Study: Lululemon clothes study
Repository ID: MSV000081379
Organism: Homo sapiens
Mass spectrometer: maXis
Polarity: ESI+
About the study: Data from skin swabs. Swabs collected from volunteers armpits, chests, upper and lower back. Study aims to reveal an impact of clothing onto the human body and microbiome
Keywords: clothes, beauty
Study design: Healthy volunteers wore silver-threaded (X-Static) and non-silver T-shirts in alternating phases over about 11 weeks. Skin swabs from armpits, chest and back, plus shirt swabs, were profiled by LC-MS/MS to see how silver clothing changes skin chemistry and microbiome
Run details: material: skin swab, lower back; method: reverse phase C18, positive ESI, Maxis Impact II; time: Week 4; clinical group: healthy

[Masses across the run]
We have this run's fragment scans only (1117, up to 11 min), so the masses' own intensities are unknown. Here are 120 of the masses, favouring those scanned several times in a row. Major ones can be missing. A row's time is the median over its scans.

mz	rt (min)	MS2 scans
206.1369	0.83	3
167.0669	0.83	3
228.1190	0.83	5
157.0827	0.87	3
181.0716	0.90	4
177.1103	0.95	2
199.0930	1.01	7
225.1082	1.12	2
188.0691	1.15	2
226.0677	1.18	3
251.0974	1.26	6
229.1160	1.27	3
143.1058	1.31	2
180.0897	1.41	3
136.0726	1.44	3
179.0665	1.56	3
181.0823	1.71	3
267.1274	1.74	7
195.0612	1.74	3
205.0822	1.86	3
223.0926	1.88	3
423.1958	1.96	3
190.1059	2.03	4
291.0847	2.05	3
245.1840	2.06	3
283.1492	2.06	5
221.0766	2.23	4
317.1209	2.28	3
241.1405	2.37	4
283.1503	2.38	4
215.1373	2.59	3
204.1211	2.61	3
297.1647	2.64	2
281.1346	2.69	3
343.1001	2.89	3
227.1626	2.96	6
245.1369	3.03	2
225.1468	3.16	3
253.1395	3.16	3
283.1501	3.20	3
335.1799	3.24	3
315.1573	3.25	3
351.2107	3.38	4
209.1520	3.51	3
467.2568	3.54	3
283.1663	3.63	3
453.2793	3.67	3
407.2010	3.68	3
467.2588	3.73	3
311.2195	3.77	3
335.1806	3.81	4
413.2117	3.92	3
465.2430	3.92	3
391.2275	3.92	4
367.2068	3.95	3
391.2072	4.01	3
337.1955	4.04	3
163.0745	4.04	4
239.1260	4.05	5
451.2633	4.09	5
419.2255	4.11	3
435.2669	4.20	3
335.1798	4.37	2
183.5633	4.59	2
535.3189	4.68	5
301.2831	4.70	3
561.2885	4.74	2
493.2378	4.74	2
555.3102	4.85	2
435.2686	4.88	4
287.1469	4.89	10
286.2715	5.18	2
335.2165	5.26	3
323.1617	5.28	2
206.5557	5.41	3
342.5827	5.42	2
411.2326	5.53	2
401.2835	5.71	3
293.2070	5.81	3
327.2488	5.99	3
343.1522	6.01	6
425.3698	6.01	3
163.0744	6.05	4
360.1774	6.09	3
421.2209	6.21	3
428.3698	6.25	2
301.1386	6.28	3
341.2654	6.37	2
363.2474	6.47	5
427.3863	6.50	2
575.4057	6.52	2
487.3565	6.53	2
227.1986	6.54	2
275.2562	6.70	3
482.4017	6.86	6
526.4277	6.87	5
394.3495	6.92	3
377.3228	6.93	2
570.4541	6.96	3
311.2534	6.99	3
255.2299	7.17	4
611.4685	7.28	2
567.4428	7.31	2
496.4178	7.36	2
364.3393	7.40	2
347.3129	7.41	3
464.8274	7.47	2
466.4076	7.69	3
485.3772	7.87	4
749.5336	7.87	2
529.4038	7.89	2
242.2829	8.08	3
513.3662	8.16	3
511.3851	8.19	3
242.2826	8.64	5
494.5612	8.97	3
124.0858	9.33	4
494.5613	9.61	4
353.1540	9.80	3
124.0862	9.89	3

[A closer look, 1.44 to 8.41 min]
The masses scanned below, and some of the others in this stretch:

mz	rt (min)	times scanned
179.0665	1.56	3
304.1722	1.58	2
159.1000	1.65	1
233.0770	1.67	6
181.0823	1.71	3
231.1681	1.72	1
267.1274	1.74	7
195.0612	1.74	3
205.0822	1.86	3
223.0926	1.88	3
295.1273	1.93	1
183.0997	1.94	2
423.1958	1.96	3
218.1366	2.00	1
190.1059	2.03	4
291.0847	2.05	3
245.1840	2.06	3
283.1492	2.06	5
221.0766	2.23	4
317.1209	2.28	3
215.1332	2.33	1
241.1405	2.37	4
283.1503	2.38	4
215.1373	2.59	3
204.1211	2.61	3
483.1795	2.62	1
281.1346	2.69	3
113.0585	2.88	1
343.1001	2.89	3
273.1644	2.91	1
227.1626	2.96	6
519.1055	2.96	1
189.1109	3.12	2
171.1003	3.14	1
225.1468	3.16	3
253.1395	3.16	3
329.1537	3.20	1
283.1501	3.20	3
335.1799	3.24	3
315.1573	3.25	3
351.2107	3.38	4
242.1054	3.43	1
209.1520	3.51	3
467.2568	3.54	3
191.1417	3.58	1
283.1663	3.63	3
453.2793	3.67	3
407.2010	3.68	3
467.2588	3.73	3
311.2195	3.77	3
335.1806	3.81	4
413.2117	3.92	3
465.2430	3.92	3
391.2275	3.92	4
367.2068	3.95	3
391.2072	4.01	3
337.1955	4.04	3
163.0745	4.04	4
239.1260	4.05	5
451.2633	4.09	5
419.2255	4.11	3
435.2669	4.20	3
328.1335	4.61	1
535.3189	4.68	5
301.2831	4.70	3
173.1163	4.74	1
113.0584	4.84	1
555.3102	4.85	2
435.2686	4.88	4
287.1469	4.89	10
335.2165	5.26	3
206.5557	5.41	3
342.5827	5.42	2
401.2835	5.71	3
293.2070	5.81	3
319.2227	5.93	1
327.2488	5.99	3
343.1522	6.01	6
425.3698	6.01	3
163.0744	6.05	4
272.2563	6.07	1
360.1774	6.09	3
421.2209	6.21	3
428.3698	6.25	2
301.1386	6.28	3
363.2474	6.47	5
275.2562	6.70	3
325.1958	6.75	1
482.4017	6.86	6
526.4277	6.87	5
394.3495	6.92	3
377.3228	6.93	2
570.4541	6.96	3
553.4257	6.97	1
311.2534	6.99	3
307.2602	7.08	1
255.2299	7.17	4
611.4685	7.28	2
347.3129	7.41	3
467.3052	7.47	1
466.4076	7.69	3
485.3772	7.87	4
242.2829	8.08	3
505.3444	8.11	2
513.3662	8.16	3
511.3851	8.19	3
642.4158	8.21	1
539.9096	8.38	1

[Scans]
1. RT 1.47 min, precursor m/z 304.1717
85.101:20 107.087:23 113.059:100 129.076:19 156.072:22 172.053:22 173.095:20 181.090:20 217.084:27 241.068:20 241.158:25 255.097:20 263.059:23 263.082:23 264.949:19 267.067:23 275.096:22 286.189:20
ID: By mass alone: 107.087 C8H11+, 85.101 C6H13+. Tentative formulas, best first: C14H26NO6+, score 0.11.

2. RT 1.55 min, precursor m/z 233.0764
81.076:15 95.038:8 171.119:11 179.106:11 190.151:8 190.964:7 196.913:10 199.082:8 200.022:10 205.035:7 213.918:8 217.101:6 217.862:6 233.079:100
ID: Ion formula probably C11H14NaO4+. This ion alone may not settle the call.

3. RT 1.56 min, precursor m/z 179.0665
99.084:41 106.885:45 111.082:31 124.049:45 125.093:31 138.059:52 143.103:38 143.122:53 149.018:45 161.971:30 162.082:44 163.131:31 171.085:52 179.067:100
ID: Ion formula probably C8H12NaO3+. This ion alone may not settle the call. Some main peaks are unassigned, so the spectrum may be mixed.

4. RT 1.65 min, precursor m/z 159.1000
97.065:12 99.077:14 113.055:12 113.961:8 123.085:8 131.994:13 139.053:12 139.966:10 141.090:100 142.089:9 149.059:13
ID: Precursor loses H2O to 141.090. Likely formula C8H14O3 ([M+H]+, ion C8H15O3+). This scan alone may not settle the call. (p = 0.89)

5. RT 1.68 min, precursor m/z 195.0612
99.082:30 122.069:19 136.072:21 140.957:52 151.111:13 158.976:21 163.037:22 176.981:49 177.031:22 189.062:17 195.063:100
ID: Ion formula probably C8H12NaO4+. This scan alone may not settle the call.

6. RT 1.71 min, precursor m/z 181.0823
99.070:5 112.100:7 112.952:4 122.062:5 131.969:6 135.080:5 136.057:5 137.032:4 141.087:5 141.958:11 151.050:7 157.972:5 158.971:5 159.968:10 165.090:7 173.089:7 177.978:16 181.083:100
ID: Elutes with scan 4, and together they fit one molecule, C8H14O3, as [M+H]+ there and [M+Na]+ here. So this ion is probably C8H14NaO3+.

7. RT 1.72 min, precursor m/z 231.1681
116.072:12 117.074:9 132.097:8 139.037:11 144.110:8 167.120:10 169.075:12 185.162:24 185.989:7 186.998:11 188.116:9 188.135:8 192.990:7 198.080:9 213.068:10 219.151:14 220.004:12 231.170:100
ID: Precursor loses CH2O2 to 185.162. Ion formula probably C11H23N2O3+. This scan alone may not settle the call.

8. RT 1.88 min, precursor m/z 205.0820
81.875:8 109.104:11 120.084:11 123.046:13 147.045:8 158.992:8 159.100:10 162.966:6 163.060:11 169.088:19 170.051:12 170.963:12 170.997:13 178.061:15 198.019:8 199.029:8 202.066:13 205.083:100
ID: Ion formula C10H14NaO3+; adduct and structure open. This ion alone may not settle the call.

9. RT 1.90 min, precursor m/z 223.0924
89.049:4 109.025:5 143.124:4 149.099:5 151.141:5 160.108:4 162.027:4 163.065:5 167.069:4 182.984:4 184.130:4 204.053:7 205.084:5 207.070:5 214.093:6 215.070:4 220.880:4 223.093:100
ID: Precursor loses H2O to 205.084. Ion formula probably C10H16NaO4+. This scan alone may not settle the call.

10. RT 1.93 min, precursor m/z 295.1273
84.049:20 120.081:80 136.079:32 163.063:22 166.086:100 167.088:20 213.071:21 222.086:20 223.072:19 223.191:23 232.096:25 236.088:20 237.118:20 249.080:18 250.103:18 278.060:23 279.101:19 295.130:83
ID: Precursor loses C5H7NO3 to 166.086. [M+H]+ of C14H18N2O5; a weak lead is Glutamylphenylalanine, NC(CCC(=O)NC(Cc1ccccc1)C(=O)O)C(=O)O or something close to it.

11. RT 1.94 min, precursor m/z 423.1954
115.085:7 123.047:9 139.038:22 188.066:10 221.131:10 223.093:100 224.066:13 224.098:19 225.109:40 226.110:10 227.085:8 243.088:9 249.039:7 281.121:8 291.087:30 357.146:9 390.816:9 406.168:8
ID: Ion formula probably C20H32NaO8+. This scan alone may not settle the call. (p = 0.84)

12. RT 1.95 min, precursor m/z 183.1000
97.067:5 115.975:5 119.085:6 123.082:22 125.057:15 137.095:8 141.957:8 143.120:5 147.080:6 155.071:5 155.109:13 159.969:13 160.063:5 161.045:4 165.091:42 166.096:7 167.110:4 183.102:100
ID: Precursor loses H2O to 165.091, 2 H2O to 147.080, CH2O2 to 137.095, CH2O2 + H2O to 119.085. Ion formula probably C10H15O3+. (p = 0.70)

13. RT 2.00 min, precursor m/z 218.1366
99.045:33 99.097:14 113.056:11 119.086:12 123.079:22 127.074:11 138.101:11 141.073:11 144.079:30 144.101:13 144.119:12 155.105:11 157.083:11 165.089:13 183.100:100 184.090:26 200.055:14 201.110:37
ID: Precursor loses NH3 to 201.110, H2O + NH3 to 183.100, C3H9NO2 to 127.074. Ion formula probably C10H20NO4+. (p = 0.82)

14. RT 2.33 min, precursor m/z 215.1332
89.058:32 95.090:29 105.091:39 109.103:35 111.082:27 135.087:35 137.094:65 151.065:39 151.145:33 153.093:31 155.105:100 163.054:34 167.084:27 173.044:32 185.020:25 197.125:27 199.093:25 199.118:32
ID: By mass alone: 89.058 C4H9O2+. Possible markers: 89.058 (polyethylene glycol unit).

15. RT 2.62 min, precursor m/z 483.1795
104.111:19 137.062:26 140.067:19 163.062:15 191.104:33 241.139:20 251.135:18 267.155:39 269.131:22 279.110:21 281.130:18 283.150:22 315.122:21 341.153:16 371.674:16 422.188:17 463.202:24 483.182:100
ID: Ion formula probably C21H32NaO11+. This ion alone may not settle the call. (p = 0.57)

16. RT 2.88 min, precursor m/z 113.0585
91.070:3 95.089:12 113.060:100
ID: Ion formula probably C6H9O2+. May be an in-source fragment.

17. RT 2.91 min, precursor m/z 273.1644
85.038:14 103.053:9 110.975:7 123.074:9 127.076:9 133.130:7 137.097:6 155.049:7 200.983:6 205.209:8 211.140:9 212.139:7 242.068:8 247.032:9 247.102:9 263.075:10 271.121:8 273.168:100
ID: By mass alone: 85.038 C3H5N2O+.

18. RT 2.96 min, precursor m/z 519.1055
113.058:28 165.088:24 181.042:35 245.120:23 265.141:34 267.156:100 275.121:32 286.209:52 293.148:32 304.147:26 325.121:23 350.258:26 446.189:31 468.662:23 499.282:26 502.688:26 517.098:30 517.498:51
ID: Ion formula probably C22H24NaO13+. This ion alone may not settle the call.

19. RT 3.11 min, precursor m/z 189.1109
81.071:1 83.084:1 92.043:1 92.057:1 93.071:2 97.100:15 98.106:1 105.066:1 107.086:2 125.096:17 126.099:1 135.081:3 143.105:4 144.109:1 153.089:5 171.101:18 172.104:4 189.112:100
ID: [M+H]+, C9H16O4, O=C(O)CCCCCCCC(=O)O, Azelaic acid [level 2] Lipid shorthand: FA 9:1;O2. (Fatty Acyls)

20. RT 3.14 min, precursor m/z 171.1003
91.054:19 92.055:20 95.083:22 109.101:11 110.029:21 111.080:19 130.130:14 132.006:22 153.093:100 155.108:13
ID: Elutes with scan 19, and together they fit one molecule, C9H16O4, as [M+H]+ there and [M+H-H2O]+ here. So this ion is probably C9H15O3+.

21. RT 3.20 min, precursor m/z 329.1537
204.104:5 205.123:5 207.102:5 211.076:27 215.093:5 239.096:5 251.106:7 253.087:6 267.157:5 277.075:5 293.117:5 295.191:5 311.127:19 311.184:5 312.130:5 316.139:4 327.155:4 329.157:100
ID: Precursor loses C6H6 to 251.106.

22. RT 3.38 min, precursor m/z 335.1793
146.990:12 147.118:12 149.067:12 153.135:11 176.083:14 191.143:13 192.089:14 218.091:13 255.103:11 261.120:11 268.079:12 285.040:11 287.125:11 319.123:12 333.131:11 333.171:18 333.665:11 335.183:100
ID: Ion formula probably C17H28NaO5+. This ion alone may not settle the call.

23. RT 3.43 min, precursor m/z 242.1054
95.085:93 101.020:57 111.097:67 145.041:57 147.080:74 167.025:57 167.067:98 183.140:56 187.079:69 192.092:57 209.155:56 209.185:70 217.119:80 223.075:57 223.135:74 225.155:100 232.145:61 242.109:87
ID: Not annotated.

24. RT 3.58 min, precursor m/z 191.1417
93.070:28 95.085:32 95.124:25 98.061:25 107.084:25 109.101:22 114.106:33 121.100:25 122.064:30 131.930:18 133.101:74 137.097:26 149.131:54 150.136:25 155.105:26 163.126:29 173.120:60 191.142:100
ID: Precursor loses C2H2O to 149.131. Ion formula probably C13H19O+. This scan alone may not settle the call. Some main peaks are unassigned, so the spectrum may be mixed.

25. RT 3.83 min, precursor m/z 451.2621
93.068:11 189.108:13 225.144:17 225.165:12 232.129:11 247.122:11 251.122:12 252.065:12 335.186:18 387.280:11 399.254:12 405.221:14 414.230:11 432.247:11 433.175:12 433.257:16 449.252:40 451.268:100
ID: Precursor loses C2H6O to 405.221. Tentative formulas, best first: C24H39N2O4S+, score 0.09.

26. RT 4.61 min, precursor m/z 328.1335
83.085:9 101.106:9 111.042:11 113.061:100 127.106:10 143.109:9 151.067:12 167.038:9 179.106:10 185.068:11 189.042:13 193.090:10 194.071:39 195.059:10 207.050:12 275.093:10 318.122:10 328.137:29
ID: By mass alone: 101.106 C5H13N2+, 83.085 C6H11+.

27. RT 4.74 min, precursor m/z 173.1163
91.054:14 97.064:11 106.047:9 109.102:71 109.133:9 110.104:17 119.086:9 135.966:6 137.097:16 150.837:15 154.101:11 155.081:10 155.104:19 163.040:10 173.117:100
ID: Precursor loses 3 H2O to 119.086. Likely formula C9H16O3 ([M+H]+, ion C9H17O3+). (p = 0.89).
Possible structures for C9H16O3 [M+H]+ (probability):
- Hexacyclonate, O=C(O)CC1(CO)CCCCC1 (38%)
- 5-ethyl-3-(2-hydroxypropyl)oxolan-2-one, CCC1CC(CC(C)O)C(=O)O1 (7%)
- 7-ethyl-5-methyl-6,8-dioxabicyclo[3.2.1]octan-2-ol, CCC1OC2(C)CCC(O)C1O2 (5%)
- other (50%)

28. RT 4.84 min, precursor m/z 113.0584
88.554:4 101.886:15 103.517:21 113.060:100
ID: Ion formula probably C6H9O2+. This scan alone may not settle the call.

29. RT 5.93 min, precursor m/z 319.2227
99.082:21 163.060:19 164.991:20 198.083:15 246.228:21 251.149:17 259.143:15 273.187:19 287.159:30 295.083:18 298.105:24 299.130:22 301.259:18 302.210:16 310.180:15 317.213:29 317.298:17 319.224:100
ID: Ion formula probably C20H31O3+. This scan alone may not settle the call. Some main peaks are unassigned, so the spectrum may be mixed.

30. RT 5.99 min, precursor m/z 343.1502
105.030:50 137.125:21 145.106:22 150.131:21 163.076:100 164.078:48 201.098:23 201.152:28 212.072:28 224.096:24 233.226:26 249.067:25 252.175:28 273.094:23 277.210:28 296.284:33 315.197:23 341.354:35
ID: Ion formula probably C20H23O5+. This scan alone may not settle the call. Some main peaks are unassigned, so the spectrum may be mixed.

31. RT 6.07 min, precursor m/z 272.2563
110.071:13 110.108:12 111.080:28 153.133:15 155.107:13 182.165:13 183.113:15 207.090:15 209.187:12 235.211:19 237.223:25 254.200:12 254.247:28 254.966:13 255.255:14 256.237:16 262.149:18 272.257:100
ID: Precursor loses H2O to 254.247. Ion formula probably C16H34NO2+.

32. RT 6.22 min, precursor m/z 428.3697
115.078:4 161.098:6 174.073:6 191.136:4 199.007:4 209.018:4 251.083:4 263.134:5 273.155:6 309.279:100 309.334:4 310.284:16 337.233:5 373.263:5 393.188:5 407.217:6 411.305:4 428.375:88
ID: Ion formula probably C25H50NO4+. This scan alone may not settle the call. (p = 0.79)

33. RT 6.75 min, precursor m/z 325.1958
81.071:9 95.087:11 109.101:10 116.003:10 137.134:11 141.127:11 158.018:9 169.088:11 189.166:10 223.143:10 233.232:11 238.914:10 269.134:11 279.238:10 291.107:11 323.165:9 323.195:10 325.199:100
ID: Precursor loses C4H8 to 269.134. Ion formula probably C16H30NaO5+. This ion alone may not settle the call.

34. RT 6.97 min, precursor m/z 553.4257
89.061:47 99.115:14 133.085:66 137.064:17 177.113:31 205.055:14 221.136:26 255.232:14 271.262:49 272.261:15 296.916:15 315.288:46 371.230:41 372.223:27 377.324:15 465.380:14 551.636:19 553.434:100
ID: Ion formula probably C29H61O9+. This scan alone may not settle the call. (p = 0.69).
Possible structures for C29H60O9 [M+H]+ (probability):
- CCCCCCCCCCCCCOCCOCCOCCOCCOCCOCCOCCOCCO (23%)
- CC(C)CCCCCCCCCCOCCOCCOCCOCCOCCOCCOCCOCCO (3%)
- other (74%)

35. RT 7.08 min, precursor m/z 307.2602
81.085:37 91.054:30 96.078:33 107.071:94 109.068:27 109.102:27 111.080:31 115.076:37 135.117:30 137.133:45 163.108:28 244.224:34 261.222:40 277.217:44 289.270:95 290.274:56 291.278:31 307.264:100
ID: Ion formula probably C20H35O2+. This scan alone may not settle the call. Some main peaks are unassigned, so the spectrum may be mixed.

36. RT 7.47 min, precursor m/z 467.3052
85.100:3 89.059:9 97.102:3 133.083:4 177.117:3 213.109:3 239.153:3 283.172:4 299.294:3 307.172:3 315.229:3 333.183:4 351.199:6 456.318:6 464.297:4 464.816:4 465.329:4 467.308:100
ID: By mass alone: 97.102 C7H13+, 89.059 C4H9O2+, 85.100 C6H13+. Possible markers: 89.059 (polyethylene glycol unit).

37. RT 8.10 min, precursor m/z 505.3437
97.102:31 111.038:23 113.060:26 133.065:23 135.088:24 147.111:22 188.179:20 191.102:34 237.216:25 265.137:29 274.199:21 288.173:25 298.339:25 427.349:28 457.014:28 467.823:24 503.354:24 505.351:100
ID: By mass alone: 147.111 C6H15N2O2+, 97.102 C7H13+.

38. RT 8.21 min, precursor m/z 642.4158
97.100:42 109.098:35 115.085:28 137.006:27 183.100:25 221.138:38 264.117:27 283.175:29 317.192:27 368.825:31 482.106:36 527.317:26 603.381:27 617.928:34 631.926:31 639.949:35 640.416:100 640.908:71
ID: By mass alone: 115.085 C5H11N2O+, 97.100 C7H13+.

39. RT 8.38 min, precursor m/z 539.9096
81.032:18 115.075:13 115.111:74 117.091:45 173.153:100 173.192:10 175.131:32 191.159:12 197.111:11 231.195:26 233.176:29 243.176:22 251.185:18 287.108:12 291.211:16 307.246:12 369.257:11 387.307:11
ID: By mass alone: 173.192 C11H25O+.

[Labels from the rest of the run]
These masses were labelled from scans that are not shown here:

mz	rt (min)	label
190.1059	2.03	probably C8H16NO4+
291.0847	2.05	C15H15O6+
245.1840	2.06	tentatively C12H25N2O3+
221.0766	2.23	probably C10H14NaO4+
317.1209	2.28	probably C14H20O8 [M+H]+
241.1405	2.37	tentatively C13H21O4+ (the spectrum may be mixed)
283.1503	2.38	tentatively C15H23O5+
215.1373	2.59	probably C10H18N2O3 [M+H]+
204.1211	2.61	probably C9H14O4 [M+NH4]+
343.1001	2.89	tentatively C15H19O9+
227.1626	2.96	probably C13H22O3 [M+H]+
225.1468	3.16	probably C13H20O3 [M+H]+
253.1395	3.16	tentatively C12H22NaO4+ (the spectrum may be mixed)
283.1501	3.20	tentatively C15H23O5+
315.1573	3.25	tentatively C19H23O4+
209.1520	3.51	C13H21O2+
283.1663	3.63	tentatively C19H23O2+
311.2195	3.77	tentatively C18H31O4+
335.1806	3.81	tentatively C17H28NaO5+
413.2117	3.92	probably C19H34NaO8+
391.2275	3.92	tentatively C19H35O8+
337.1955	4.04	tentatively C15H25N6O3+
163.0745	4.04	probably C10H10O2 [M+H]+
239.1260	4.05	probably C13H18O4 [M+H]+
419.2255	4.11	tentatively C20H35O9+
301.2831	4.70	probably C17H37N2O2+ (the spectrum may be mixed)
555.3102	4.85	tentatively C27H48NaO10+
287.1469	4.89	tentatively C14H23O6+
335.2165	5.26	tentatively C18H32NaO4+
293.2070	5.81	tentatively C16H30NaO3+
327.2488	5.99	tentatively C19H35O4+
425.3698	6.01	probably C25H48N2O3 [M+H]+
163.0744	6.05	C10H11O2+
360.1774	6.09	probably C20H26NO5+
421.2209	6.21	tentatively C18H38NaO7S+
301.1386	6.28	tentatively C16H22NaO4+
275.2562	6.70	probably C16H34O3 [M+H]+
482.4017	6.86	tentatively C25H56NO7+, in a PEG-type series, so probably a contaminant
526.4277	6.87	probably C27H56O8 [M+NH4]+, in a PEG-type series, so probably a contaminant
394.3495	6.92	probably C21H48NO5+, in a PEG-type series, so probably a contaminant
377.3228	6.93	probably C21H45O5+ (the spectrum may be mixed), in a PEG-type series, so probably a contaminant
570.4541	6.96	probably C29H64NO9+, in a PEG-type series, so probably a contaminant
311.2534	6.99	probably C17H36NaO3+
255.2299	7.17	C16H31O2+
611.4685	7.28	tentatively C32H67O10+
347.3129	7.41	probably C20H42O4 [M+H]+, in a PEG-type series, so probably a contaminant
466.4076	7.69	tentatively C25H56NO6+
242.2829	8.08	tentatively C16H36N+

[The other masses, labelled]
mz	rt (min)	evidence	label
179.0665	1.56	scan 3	tentatively C8H12NaO3+ (the spectrum may be mixed)
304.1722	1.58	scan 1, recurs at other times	unlabelled (perhaps background, or a peak's tail)
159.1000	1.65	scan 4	probably C8H14O3 [M+H]+
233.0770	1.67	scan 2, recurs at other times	tentatively C11H14NaO4+ (perhaps background, or a peak's tail)
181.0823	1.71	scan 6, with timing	probably [M+Na]+ of the molecule that gives 159.1000 (C8H14O3)
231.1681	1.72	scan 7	tentatively C11H23N2O3+
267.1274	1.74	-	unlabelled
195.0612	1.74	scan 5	tentatively C8H12NaO4+
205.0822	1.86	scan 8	probably C10H14NaO3+
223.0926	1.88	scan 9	tentatively C10H16NaO4+
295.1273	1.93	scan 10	tentatively Glutamylphenylalanine or an isomer, C14H18N2O5 [M+H]+
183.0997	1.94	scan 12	tentatively C10H15O3+
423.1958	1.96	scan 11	tentatively C20H32NaO8+
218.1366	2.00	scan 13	tentatively C10H20NO4+
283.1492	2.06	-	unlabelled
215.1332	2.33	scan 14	unlabelled
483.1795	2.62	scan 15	tentatively C21H32NaO11+
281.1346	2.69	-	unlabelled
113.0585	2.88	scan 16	tentatively C6H9O2+
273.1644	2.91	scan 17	unlabelled
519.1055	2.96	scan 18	tentatively C22H24NaO13+
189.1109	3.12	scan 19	putatively Azelaic acid, C9H16O4 [M+H]+
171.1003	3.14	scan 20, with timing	probably [M+H-H2O]+ of the molecule that gives 189.1109 (putatively Azelaic acid)
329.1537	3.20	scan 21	unlabelled
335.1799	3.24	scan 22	tentatively C17H28NaO5+
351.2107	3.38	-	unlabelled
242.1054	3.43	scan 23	unlabelled
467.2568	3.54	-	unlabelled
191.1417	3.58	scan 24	tentatively C13H19O+ (the spectrum may be mixed)
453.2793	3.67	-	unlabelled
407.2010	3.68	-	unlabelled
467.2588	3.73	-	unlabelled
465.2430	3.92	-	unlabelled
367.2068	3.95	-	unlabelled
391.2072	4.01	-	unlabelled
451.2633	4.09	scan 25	unlabelled
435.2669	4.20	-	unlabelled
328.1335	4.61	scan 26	unlabelled
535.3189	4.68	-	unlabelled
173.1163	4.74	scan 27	probably C9H16O3 [M+H]+
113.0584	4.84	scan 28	tentatively C6H9O2+
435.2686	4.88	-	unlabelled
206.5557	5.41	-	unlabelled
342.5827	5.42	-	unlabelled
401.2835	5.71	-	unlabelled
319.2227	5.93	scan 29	tentatively C20H31O3+ (the spectrum may be mixed)
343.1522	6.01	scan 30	tentatively C20H23O5+ (the spectrum may be mixed)
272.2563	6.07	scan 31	tentatively C16H34NO2+
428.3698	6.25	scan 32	tentatively C25H50NO4+
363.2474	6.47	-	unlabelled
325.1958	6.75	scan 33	tentatively C16H30NaO5+
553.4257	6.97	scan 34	tentatively C29H61O9+
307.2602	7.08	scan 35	tentatively C20H35O2+ (the spectrum may be mixed)
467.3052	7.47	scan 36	unlabelled
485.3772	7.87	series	probably a PEG-type polymer or detergent, in a series 44.026 Da apart in neutral mass
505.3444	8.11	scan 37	unlabelled
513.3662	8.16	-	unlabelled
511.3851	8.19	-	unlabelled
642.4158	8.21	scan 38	unlabelled
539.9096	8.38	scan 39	unlabelled

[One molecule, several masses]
- At 1.65 min, 2 masses probably come from one molecule, C8H14O3: 159.1000 [M+H]+ and 181.0823 [M+Na]+.
- At 3.12 min, 2 masses probably come from one molecule, putatively Azelaic acid (C9H16O4): 189.1109 [M+H]+ and 171.1003 [M+H-H2O]+.